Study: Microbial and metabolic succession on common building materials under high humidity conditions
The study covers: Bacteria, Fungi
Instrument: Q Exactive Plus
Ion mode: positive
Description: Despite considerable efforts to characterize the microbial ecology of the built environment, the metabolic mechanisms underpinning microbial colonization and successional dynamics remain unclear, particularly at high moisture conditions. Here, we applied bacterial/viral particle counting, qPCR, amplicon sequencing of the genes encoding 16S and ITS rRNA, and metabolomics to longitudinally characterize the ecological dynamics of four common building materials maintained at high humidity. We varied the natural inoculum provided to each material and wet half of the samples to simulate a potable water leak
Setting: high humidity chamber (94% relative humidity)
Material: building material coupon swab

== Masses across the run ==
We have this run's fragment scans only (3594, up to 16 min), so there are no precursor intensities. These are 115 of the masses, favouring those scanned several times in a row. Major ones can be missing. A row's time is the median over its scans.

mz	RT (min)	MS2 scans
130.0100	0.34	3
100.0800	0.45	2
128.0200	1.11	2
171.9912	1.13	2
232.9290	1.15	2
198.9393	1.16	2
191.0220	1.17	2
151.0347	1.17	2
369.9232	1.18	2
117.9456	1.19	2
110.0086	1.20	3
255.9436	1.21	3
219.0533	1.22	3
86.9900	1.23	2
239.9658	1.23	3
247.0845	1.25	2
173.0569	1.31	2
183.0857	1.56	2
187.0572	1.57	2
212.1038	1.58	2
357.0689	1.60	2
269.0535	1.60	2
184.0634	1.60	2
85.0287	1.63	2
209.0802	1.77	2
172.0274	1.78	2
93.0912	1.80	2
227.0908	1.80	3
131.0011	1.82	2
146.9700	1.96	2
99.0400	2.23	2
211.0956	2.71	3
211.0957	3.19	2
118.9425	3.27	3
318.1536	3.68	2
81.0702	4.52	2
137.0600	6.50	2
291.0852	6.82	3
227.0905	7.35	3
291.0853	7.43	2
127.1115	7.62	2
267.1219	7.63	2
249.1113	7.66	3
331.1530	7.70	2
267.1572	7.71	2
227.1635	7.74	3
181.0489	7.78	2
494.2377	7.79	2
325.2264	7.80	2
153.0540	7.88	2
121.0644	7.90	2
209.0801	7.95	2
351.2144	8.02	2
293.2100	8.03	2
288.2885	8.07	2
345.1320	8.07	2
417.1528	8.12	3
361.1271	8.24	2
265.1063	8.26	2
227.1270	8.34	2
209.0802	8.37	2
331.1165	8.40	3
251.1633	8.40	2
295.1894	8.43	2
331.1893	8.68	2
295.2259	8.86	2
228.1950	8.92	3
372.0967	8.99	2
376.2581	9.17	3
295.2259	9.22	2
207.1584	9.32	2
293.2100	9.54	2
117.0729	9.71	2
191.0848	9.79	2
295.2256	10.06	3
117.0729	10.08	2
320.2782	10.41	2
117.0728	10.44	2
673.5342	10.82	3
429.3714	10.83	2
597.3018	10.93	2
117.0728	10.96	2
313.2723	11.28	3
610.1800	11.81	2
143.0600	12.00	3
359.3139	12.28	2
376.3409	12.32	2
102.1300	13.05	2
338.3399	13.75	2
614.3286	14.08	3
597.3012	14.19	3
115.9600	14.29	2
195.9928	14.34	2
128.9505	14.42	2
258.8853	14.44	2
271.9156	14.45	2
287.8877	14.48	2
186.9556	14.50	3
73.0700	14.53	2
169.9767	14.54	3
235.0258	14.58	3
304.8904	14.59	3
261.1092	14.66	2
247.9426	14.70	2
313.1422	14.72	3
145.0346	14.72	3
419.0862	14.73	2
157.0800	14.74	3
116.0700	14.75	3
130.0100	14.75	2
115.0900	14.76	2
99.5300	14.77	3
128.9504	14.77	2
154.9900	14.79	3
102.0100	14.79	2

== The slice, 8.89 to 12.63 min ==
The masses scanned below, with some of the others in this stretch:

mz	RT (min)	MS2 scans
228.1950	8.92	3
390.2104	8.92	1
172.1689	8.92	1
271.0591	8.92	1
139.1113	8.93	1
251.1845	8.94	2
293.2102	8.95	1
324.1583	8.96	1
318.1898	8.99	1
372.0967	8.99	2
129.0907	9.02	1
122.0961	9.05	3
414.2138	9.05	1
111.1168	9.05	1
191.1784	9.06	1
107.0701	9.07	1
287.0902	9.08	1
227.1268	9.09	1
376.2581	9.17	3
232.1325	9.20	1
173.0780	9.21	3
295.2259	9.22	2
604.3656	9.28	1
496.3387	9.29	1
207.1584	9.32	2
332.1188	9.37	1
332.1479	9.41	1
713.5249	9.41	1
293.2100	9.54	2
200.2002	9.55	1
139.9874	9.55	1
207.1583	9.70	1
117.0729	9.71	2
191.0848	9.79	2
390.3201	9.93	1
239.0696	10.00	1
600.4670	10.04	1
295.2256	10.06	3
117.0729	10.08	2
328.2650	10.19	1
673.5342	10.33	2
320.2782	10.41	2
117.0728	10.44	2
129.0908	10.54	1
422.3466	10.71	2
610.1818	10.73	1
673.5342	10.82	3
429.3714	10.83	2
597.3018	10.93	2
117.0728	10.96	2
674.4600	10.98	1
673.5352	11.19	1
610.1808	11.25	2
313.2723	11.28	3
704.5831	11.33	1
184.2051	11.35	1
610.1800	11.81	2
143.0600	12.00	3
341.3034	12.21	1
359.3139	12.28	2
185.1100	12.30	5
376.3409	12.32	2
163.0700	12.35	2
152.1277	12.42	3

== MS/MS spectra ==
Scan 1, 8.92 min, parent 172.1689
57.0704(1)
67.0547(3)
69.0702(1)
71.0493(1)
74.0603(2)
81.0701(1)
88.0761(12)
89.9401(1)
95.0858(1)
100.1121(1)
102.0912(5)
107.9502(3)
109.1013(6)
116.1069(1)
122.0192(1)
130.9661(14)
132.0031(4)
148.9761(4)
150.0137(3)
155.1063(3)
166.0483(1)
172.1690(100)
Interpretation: Likely formula C10H21NO ([M+H]+, ion C10H22NO+).

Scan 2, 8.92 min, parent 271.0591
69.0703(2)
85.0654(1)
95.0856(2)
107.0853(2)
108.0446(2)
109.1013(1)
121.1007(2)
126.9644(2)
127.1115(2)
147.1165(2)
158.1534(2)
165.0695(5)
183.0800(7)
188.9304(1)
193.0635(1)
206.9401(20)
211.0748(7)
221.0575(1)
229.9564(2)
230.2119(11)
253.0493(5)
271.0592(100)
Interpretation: Best ion formula, uncertain: C15H11O5+.

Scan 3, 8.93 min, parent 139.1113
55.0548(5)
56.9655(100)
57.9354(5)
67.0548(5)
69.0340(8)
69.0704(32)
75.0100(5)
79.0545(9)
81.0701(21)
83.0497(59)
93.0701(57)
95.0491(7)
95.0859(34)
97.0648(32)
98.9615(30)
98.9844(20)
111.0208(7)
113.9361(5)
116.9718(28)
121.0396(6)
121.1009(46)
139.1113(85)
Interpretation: The ion is C9H15O+. Possibly formed in the source.
Assigned peaks:
55.0548 C4H7+ loss of C5H8O
67.0548 C5H7+ loss of C4H8O
69.0340 C4H5O+ loss of C5H10
69.0704 C5H9+ loss of C4H6O
79.0545 C6H7+ loss of C3H8O
81.0701 C6H9+ loss of C3H6O
83.0497 C5H7O+ loss of C4H8
93.0701 C7H9+ loss of C2H6O
95.0491 C6H7O+ loss of C3H8
95.0859 C7H11+ loss of C2H4O
97.0648 C6H9O+ loss of C3H6
121.1009 C9H13+ loss of H2O
139.1113 C9H15O+ precursor

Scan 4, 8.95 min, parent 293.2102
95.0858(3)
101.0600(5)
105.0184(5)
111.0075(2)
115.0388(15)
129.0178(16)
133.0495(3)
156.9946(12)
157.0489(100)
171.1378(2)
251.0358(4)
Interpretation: The ion is C18H29O3+. This scan alone may not settle the call. Much of the strong signal is not assigned to this ion.

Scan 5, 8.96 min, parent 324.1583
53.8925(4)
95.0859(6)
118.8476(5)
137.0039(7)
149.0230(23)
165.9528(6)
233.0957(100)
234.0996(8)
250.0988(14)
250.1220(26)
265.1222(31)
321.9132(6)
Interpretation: Likely formula C20H21NO3 ([M+H]+, ion C20H22NO3+).
Assigned peaks:
95.0859 C7H11+
149.0230 C8H5O3+
233.0957 C17H13O+ loss of C3H9NO2
250.0988 C17H14O2+•
250.1220 C17H16NO+ loss of C3H6O2
265.1222 C18H17O2+ loss of C2H5NO
Chance of each structure for C20H21NO3 [M+H]+:
N-Acetylnornuciferine, COc1cc2c3c(c1OC)-c1ccccc1CC3N(C(C)=O)CC2 (0.36)
N-[2-(3,4-dimethoxyphenanthren-1-yl)ethyl]acetamide, COc1cc(CCNC(C)=O)c2ccc3ccccc3c2c1OC (0.04)
something else (0.60)

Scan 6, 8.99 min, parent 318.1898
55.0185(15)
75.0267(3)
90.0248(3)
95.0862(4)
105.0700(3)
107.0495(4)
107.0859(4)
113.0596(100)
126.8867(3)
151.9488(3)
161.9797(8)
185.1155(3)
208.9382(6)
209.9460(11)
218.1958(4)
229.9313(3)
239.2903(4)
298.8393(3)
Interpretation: Tentative formulas, best first: C15H28NO6+, score 0.52. Top candidate: [M+H]+ of C15H27NO6. Under C15H28NO6+: assigned product ions: 113.0596 C6H9O2+, 95.0862 C7H11+, 55.0185 C3H3O+.

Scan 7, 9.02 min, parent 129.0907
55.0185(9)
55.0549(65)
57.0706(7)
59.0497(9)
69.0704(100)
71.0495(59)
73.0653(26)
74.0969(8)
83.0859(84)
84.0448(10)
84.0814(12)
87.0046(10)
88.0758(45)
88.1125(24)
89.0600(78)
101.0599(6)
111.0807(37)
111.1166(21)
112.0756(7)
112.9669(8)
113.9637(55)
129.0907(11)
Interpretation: Losses from the precursor: H2O to 111.0807, CH2O2 to 83.0859, C2H4O2 to 69.0704. Fragments with one fitting formula: 111.0807 C7H11O+, 101.0599 C5H9O2+, 89.0600 C4H9O2+, 88.0758 C4H10NO+, 84.0814 C5H10N+, 84.0448 C4H6NO+, 83.0859 C6H11+, 73.0653 C4H9O+, 71.0495 C4H7O+, 69.0704 C5H9+, 59.0497 C3H7O+, 57.0706 C4H9+, 55.0549 C4H7+, 55.0185 C3H3O+.

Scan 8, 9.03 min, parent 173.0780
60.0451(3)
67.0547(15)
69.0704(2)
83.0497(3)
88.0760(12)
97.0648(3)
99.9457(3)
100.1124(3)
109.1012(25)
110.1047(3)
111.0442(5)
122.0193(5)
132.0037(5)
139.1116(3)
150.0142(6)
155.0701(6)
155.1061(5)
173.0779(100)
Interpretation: Best ion formula, uncertain: C6H14NaO4+. This scan alone may not settle the call.

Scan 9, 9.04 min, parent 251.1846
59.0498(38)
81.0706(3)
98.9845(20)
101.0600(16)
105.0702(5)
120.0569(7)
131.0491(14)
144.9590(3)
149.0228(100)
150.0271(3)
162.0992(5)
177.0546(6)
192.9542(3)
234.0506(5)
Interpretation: Fragments with one fitting formula: 59.0498 C3H7O+.

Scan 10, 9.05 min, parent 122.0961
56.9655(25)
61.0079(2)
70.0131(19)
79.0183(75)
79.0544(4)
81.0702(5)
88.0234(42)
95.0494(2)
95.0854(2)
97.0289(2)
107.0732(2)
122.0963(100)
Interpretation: The ion is C8H12N+. This scan alone may not settle the call. Much of the strong signal is not assigned to this ion.

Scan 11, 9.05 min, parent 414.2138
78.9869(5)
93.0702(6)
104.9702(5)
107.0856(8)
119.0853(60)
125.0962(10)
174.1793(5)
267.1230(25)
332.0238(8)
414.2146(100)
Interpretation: Best ion formula, uncertain: C21H33KN3O3+. This ion alone may not settle the call.
Assigned peaks:
93.0702 C7H9+
107.0856 C8H11+
119.0853 C9H11+
125.0962 C8H13O+
414.2146 C21H33KN3O3+ precursor

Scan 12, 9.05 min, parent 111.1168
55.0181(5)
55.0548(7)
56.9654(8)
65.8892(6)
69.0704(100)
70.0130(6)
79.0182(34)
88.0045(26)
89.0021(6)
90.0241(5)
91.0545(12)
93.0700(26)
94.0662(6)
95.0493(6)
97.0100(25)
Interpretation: The ion is C8H15+.

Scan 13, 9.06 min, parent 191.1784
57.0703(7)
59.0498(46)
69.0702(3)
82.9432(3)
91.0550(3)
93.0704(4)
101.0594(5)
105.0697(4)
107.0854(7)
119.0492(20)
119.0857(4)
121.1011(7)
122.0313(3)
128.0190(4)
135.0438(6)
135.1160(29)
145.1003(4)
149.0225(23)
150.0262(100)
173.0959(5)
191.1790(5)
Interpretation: Best ion formula, uncertain: C14H23+. This scan alone may not settle the call. Much of the strong signal is not assigned to this ion.

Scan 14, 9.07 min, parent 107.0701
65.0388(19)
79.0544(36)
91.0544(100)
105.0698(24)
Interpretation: The ion is C4H11O3+. This scan alone may not settle the call. Much of the strong signal is not assigned to this ion.

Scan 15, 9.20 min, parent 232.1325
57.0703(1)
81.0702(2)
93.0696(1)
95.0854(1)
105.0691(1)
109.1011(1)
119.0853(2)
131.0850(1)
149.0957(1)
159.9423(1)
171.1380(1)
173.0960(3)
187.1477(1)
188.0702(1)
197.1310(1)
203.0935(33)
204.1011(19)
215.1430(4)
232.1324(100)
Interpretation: Likely formula C14H17NO2 ([M+H]+, ion C14H18NO2+).
Assigned peaks:
81.0702 C6H9+
119.0853 C9H11+
173.0960 C12H13O+ loss of C2H5NO
188.0702 C11H10NO2+ loss of C3H8
203.0935 C12H13NO2+•
204.1011 C12H14NO2+ loss of C2H4
232.1324 C14H18NO2+ precursor
Chance of each structure for C14H17NO2 [M+H]+:
7-Diethylamino-4-methylcoumarin, CCN(CC)c1ccc2c(C)cc(=O)oc2c1 (0.29)
something else (0.71)

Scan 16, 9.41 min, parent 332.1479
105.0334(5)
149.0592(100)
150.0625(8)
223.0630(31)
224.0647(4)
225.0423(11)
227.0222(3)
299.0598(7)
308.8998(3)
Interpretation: Best ion formula, uncertain: C18H22NO5+. This ion alone may not settle the call.
Assigned peaks:
105.0334 C7H5O+
149.0592 C9H9O2+

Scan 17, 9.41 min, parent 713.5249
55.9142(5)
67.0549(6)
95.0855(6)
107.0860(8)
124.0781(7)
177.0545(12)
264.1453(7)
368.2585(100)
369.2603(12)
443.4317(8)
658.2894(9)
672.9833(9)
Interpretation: Fragments with one fitting formula: 107.0860 C8H11+, 95.0855 C7H11+, 67.0549 C5H7+.

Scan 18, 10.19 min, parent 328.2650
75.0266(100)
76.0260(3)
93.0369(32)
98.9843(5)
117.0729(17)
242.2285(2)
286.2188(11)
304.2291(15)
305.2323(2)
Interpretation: Level 4: C19H37NOS | [M+H]+.
Assigned peaks:
75.0266 C3H7S+
93.0369 C3H9OS+
117.0729 C6H13S+
286.2188 C16H32NOS+ loss of C3H6

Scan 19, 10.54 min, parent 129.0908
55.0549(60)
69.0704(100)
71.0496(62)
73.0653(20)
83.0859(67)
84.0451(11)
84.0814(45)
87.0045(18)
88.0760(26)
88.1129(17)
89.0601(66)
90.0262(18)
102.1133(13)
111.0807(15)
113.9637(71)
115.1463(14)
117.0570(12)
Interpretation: Losses from the precursor: H2O to 111.0807, CH2O2 to 83.0859, C2H4O2 to 69.0704. Fragments with one fitting formula: 111.0807 C7H11O+, 89.0601 C4H9O2+, 88.0760 C4H10NO+, 84.0814 C5H10N+, 84.0451 C4H6NO+, 83.0859 C6H11+, 73.0653 C4H9O+, 71.0496 C4H7O+, 69.0704 C5H9+, 55.0549 C4H7+.

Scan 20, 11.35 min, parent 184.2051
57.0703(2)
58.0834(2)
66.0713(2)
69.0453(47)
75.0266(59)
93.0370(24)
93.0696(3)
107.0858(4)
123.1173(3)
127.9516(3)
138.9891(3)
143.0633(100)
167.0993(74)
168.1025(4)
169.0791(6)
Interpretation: Best ion formula, uncertain: C12H26N+. Much of the strong signal is not assigned to this ion.

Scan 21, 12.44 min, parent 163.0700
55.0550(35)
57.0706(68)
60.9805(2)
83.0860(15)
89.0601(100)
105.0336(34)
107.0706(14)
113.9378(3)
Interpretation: Tentative formulas, best first: C5H11N2O4+, score 0.33. Fragments with one fitting formula: 107.0706 C4H11O3+, 89.0601 C4H9O2+.

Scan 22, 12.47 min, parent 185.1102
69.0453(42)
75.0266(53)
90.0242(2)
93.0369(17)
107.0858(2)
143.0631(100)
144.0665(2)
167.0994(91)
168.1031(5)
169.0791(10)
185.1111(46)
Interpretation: Losses from the precursor: H2O to 167.0994, C3H6 to 143.0631. Fragments with one fitting formula: 69.0453 C3H5N2+.

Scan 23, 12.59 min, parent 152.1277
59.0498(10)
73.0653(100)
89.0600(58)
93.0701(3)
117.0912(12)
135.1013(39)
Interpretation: Likely 2-(2-Ethoxyethoxy)ethanol, CCOCCOCCO (C6H14O3, [M+NH4]+).
Assigned peaks:
59.0498 C3H7O+
73.0653 C4H9O+
89.0600 C4H9O2+
117.0912 C6H13O2+ loss of H2O + NH3
135.1013 C6H15O3+ loss of NH3
Chance of each structure for C6H14O3 [M+NH4]+:
2-(2-Ethoxyethoxy)ethanol, CCOCCOCCO (0.81)
something else (0.19)

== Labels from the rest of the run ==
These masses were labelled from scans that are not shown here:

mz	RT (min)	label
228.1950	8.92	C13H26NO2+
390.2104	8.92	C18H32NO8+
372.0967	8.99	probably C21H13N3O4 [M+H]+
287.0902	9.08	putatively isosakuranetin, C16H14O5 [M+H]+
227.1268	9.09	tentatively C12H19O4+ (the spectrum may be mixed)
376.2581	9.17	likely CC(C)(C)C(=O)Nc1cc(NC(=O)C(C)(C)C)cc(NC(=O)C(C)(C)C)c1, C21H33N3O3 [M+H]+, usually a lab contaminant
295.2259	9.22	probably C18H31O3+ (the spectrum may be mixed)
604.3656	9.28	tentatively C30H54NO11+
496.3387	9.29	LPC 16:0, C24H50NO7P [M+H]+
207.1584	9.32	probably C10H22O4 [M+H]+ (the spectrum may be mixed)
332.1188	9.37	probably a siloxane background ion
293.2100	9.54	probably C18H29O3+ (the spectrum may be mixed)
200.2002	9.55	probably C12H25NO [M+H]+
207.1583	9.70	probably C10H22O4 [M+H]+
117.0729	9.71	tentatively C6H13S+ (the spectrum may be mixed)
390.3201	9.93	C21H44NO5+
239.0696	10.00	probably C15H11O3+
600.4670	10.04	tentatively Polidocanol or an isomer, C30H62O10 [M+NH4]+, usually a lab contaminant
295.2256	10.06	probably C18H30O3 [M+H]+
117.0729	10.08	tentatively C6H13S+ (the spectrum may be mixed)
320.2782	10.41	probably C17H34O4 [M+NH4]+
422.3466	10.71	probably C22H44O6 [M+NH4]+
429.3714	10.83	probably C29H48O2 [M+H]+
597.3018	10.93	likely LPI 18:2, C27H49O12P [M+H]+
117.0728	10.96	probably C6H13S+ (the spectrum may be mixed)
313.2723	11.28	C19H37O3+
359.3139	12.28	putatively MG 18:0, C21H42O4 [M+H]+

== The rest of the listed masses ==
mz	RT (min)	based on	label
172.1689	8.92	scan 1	probably C10H21NO [M+H]+
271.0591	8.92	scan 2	tentatively C15H11O5+
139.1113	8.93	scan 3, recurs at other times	C9H15O+ (perhaps background, or a peak's tail)
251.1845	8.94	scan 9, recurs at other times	unlabelled (perhaps background, or a peak's tail)
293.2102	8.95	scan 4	probably C18H29O3+ (the spectrum may be mixed)
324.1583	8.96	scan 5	probably C20H21NO3 [M+H]+
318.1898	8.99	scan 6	unlabelled
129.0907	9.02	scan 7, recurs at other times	unlabelled (perhaps background, or a peak's tail)
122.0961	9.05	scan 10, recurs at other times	probably C8H12N+ (the spectrum may be mixed) (perhaps background, or a peak's tail)
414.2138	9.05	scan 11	tentatively C21H33KN3O3+
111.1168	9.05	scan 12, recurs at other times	probably C8H15+ (perhaps background, or a peak's tail)
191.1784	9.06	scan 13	tentatively C14H23+ (the spectrum may be mixed)
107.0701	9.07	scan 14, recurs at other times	probably C4H11O3+ (the spectrum may be mixed) (perhaps background, or a peak's tail)
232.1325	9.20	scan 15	probably C14H17NO2 [M+H]+
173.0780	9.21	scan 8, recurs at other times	tentatively C6H14NaO4+ (perhaps background, or a peak's tail)
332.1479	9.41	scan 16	tentatively C18H22NO5+
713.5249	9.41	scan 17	unlabelled
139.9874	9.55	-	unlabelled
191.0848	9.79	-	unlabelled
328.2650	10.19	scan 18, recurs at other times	probably C19H37NOS [M+H]+ (perhaps background, or a peak's tail)
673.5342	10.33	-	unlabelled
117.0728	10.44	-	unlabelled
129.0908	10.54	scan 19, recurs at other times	unlabelled (perhaps background, or a peak's tail)
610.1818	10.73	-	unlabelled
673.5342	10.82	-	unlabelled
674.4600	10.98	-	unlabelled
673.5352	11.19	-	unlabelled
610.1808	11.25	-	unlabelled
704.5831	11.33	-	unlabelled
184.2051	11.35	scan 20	tentatively C12H26N+ (the spectrum may be mixed)
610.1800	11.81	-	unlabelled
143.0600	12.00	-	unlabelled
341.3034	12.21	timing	probably [M+H-H2O]+ of the molecule that gives 359.3139 (putatively MG 18:0)
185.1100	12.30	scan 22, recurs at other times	unlabelled (perhaps background, or a peak's tail)
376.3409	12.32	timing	probably [M+NH4]+ of the molecule that gives 359.3139 (putatively MG 18:0)
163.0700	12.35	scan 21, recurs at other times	unlabelled (perhaps background, or a peak's tail)
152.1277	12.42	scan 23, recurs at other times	likely 2-(2-Ethoxyethoxy)ethanol, C6H14O3 [M+NH4]+, usually a lab contaminant (perhaps background, or a peak's tail)

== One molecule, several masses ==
- At 12.28 min, 3 masses probably come from one molecule, putatively MG 18:0 (C21H42O4): 359.3139 [M+H]+, 376.3409 [M+NH4]+ and 341.3034 [M+H-H2O]+.